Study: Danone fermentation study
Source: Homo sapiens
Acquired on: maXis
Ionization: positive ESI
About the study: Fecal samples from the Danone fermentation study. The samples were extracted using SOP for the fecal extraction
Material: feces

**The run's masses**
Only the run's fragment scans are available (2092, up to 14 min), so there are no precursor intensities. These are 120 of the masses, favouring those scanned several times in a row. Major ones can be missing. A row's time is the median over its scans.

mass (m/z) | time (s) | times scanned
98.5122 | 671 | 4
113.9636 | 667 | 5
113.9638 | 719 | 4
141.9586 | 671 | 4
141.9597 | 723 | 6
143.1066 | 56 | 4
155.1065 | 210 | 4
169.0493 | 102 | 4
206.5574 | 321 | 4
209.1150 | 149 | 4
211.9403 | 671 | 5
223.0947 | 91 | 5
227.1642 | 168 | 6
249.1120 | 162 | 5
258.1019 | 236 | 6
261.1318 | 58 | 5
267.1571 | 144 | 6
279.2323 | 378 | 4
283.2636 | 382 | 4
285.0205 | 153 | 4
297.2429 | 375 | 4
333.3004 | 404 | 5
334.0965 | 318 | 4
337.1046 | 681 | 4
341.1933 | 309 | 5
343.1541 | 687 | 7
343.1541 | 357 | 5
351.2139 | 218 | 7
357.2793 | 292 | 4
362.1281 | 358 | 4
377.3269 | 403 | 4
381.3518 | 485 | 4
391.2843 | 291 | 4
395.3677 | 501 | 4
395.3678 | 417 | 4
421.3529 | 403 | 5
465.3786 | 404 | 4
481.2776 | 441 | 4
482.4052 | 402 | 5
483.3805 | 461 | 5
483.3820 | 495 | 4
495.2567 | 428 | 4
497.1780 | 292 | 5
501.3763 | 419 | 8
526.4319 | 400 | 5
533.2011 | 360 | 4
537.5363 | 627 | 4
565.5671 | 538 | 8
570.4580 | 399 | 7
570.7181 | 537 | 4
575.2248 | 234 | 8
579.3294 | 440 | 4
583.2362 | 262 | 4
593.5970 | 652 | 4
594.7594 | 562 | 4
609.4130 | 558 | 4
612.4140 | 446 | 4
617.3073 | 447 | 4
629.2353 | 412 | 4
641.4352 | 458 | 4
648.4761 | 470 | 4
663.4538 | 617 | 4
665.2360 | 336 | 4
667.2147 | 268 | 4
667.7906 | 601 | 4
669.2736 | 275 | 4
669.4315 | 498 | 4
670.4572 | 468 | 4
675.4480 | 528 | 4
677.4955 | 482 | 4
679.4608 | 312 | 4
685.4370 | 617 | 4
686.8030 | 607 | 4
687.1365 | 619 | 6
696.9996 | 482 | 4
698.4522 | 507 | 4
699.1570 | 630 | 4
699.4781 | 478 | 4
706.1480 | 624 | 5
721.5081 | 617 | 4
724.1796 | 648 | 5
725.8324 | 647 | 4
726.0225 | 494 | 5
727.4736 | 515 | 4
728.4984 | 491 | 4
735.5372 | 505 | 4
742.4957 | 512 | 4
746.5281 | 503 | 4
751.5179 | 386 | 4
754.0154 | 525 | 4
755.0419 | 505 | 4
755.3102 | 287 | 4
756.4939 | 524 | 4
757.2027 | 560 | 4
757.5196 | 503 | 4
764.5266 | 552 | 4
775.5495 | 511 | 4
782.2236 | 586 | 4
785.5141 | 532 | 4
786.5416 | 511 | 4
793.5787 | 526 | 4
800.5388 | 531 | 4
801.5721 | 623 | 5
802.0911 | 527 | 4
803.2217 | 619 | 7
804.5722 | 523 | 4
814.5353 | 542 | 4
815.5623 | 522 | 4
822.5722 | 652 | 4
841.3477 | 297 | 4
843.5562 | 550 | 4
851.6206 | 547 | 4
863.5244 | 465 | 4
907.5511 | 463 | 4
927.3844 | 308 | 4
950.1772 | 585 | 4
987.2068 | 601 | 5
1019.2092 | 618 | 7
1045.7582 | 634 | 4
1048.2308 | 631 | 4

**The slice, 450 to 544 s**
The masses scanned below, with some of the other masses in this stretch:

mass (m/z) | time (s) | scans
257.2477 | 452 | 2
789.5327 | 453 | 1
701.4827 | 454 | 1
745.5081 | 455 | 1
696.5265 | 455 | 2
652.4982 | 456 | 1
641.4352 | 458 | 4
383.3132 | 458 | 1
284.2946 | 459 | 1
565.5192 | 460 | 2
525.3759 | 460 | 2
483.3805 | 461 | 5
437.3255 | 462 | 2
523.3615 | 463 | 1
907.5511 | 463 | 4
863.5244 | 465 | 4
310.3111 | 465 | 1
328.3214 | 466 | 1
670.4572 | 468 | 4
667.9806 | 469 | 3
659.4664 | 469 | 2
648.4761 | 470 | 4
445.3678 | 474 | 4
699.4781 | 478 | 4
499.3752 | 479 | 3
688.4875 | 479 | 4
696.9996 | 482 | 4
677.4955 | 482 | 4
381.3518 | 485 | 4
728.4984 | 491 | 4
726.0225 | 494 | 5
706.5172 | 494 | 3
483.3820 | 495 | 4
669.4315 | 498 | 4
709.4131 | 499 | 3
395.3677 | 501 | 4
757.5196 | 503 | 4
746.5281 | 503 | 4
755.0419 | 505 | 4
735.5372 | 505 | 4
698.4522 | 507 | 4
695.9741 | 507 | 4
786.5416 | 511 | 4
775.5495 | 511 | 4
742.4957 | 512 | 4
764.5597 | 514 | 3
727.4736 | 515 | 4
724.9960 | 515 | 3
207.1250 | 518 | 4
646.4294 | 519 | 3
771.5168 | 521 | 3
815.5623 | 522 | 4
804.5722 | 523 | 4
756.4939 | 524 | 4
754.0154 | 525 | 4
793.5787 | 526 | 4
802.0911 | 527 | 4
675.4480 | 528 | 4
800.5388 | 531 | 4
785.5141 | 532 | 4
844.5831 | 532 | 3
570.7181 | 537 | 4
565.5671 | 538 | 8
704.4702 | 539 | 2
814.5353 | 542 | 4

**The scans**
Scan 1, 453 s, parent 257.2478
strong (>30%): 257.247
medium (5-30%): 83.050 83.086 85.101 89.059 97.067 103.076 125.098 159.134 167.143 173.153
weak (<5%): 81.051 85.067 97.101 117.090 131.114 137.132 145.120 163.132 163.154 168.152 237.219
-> Likely formula C16H32O2 ([M+H]+, ion C16H33O2+).
Assigned peaks:
83.050 = C5H7O+
83.086 = C6H11+
85.101 = C6H13+
97.101 = C7H13+
103.076 = C5H11O2+
117.090 = C6H13O2+
137.132 = C10H17+
173.153 = C10H21O2+ (C6H12 lost)
257.247 = precursor
Ranked candidates for C16H32O2 [M+H]+:
0.10 Methyl pentadecanoate, CCCCCCCCCCCCCCC(=O)OC
0.04 Palmitic acid, CCCCCCCCCCCCCCCC(=O)O
0.04 Ethyl myristate, CCCCCCCCCCCCCC(=O)OCC
0.82 none of these

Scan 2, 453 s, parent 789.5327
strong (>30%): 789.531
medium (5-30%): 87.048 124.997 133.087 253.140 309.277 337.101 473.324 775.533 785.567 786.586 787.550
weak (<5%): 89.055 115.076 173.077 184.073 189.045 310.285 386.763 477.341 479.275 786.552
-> Ion formula C40H78NaO13+; adduct and structure open. Another ion of the same compound would help confirm this.

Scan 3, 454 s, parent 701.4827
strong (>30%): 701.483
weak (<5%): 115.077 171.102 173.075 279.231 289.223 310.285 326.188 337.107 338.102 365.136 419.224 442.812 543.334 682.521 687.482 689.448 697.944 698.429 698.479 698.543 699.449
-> Tentative composition C36H70NaO11+. A better scan would help confirm this.

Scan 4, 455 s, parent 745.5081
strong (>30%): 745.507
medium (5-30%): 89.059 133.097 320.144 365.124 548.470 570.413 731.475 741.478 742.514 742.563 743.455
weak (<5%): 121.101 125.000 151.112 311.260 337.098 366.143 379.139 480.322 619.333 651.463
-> Tentative composition C38H74NaO12+. A better scan would help confirm this.

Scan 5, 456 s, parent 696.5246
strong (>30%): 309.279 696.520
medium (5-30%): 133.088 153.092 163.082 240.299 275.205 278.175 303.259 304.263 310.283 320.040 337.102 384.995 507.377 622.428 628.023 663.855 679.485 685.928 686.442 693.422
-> Tentative composition C36H74NO11+. A better scan would help confirm this.
Assigned peaks:
153.092 = C9H13O2+
278.175 = C16H24NO3+
304.263 = C20H34NO+
309.279 = C20H37O2+
696.520 = precursor

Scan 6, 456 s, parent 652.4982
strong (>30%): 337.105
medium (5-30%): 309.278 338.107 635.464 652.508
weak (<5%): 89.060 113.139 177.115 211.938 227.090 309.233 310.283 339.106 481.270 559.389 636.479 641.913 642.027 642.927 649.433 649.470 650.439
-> Ion formula C34H70NO10+; adduct and structure open.

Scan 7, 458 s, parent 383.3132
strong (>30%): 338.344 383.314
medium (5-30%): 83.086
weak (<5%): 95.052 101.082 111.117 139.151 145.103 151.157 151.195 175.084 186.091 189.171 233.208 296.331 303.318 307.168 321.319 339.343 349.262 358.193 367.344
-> Low-mass fragments fit 111.117 C8H15+, 101.082 C3H9N4+, 83.086 C6H11+. Formula: undetermined. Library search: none.

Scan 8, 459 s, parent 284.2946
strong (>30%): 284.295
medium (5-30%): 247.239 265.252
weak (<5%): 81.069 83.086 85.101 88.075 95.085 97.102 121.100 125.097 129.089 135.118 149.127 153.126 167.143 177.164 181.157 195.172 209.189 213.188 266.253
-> Tentative composition C18H38NO+.

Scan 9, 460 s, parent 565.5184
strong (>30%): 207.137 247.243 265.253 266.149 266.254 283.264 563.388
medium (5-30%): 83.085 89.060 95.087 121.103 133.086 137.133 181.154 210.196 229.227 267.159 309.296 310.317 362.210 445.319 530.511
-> Ion formula C36H69O4+; adduct and structure open.

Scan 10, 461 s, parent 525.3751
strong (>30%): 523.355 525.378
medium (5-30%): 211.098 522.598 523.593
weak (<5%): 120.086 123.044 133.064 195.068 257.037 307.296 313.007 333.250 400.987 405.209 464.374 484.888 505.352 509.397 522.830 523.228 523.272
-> Tentative composition C28H54NaO7+. A better scan would help confirm this.

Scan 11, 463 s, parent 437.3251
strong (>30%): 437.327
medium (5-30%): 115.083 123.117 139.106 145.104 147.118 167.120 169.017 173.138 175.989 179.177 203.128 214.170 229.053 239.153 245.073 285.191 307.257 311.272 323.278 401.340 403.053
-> Tentative composition C26H45O5+. A better scan would help confirm this.

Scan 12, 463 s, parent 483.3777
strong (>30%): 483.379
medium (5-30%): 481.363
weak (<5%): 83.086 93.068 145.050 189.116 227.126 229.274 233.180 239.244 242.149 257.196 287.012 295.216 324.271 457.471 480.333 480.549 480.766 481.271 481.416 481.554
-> Tentative composition C30H52NaO3+. A better scan would help confirm this.

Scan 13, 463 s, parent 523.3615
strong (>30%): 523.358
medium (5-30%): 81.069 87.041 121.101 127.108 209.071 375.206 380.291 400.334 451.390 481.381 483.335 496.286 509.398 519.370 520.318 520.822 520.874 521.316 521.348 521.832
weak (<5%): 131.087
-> Low-mass fragments fit 121.101 C9H13+. Formula: undetermined. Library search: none.

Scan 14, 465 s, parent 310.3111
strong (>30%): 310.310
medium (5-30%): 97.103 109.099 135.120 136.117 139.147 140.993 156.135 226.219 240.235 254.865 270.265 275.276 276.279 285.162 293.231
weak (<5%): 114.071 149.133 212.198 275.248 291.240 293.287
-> Ion formula C20H40NO+; adduct and structure open. A better scan would help confirm this.

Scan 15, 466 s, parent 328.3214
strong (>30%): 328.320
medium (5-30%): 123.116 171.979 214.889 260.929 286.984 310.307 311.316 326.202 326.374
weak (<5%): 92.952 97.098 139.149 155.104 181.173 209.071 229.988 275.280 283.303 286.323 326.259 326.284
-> Tentative composition C20H42NO2+.

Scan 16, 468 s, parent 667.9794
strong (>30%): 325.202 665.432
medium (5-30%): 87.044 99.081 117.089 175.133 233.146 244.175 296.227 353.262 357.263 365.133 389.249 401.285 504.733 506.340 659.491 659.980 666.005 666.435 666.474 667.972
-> Low-mass fragments fit 99.081 C6H11O+, 87.044 C4H7O2+. Formula: undetermined. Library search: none.

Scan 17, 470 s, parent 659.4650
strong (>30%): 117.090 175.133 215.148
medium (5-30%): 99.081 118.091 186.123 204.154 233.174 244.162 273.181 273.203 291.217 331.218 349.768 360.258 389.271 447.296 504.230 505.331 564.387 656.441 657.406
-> Formula: undetermined. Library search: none.

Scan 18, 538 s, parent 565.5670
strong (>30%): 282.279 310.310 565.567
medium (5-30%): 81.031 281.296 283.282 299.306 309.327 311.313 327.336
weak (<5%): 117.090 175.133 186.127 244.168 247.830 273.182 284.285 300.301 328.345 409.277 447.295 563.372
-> Likely N-[2-(hexadecanoylamino)ethyl]octadecanamide, CCCCCCCCCCCCCCCCCC(=O)NCCNC(=O)CCCCCCCCCCCCCCC or a close isomer (C36H72N2O2, [M+H]+).
Assigned peaks:
117.090 = C6H13O2+
281.296 = C18H37N2+
282.279 = C18H36NO+
299.306 = C18H39N2O+
309.327 = C20H41N2+
310.310 = C20H40NO+
327.336 = C20H43N2O+
565.567 = precursor

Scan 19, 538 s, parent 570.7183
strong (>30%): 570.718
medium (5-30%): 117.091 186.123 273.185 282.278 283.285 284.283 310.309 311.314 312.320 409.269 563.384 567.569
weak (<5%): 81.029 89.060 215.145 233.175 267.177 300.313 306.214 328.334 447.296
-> Low-mass fragments fit 117.091 C6H13O2+, 89.060 C4H9O2+. Often a marker: 89.060 (polyethylene glycol unit); isomers are possible. Formula: undetermined. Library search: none.

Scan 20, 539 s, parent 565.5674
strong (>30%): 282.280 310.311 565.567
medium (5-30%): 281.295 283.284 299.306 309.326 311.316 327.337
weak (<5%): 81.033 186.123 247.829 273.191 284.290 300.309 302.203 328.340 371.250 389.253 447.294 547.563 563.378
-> Likely N-[2-(hexadecanoylamino)ethyl]octadecanamide, CCCCCCCCCCCCCCCCCC(=O)NCCNC(=O)CCCCCCCCCCCCCCC or a close isomer (C36H72N2O2, [M+H]+).
Assigned peaks:
281.295 = C18H37N2+
282.280 = C18H36NO+
299.306 = C18H39N2O+
309.326 = C20H41N2+
310.311 = C20H40NO+
327.337 = C20H43N2O+
565.567 = precursor

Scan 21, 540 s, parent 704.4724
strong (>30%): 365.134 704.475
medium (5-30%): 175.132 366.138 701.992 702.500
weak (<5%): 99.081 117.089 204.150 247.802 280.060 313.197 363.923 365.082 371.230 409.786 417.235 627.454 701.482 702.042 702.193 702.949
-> Candidate ion formulas, none certain: C40H66NO9+ 0.35. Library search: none.

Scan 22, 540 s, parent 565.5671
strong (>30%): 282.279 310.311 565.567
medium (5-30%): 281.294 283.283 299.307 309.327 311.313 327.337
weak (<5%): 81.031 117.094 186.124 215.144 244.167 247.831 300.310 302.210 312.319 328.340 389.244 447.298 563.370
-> Likely N-[2-(hexadecanoylamino)ethyl]octadecanamide, CCCCCCCCCCCCCCCCCC(=O)NCCNC(=O)CCCCCCCCCCCCCCC or a close isomer (C36H72N2O2, [M+H]+). Class: Fatty Acyls.
Assigned peaks:
281.294 = C18H37N2+
282.279 = C18H36NO+
299.307 = C18H39N2O+
309.327 = C20H41N2+
310.311 = C20H40NO+
327.337 = C20H43N2O+
565.567 = precursor

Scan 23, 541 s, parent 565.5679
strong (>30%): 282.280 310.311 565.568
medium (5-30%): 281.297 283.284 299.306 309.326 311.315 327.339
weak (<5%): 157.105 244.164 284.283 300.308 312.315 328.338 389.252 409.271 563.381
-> Likely N-[2-(hexadecanoylamino)ethyl]octadecanamide, CCCCCCCCCCCCCCCCCC(=O)NCCNC(=O)CCCCCCCCCCCCCCC or a close isomer (C36H72N2O2, [M+H]+). Class: Fatty Acyls.
Assigned peaks:
282.280 = C18H36NO+
299.306 = C18H39N2O+
309.326 = C20H41N2+
310.311 = C20H40NO+
565.568 = precursor

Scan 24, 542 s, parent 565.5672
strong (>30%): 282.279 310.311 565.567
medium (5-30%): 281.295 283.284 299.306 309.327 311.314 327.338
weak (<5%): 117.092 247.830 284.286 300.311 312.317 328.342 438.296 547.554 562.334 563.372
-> Likely N-[2-(hexadecanoylamino)ethyl]octadecanamide, CCCCCCCCCCCCCCCCCC(=O)NCCNC(=O)CCCCCCCCCCCCCCC or a close isomer (C36H72N2O2, [M+H]+). Class: Fatty Acyls.
Assigned peaks:
281.295 = C18H37N2+
282.279 = C18H36NO+
299.306 = C18H39N2O+
309.327 = C20H41N2+
310.311 = C20H40NO+
327.338 = C20H43N2O+
565.567 = precursor

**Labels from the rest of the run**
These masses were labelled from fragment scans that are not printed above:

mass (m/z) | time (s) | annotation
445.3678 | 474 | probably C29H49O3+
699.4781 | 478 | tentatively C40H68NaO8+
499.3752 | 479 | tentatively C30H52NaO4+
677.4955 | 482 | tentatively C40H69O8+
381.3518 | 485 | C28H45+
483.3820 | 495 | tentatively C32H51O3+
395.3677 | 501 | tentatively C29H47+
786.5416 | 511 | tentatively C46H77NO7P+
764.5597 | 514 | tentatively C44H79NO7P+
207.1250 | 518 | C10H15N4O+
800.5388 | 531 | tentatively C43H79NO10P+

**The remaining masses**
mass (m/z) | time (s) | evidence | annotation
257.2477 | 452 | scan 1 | probably C16H32O2 [M+H]+
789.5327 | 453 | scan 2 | probably C40H78NaO13+
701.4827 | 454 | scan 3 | tentatively C36H70NaO11+
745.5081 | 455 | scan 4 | tentatively C38H74NaO12+
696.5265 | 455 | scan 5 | tentatively C36H74NO11+
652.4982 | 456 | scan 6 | probably C34H70NO10+
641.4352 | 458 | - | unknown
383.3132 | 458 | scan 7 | unknown
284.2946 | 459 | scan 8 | tentatively C18H38NO+
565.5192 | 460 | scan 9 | probably C36H69O4+
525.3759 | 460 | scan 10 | tentatively C28H54NaO7+
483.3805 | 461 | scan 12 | tentatively C30H52NaO3+
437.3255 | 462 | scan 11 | tentatively C26H45O5+
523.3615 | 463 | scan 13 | unknown
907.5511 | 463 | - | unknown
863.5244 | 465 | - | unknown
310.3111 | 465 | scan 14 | probably C20H40NO+
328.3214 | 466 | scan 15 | tentatively C20H42NO2+
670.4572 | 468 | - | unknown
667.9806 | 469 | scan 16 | unknown
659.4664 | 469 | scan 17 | unknown
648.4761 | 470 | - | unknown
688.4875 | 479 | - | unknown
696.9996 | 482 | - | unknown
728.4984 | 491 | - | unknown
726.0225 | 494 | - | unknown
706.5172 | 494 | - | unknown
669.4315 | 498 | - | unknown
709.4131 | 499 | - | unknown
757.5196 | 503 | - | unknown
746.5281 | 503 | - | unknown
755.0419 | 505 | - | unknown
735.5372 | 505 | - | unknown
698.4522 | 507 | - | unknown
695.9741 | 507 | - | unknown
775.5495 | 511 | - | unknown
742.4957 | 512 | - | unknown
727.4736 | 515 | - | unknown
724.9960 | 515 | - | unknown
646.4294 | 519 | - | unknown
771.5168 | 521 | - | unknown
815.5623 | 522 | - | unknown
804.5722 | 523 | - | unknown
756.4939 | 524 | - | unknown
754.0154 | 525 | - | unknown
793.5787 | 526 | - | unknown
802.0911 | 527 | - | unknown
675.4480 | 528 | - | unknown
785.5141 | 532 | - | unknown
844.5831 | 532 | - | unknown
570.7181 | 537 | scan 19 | unknown
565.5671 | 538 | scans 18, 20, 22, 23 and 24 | likely N-[2-(hexadecanoylamino)ethyl]octadecanamide or an isomer, C36H72N2O2 [M+H]+, usually a lab contaminant
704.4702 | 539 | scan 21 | unknown
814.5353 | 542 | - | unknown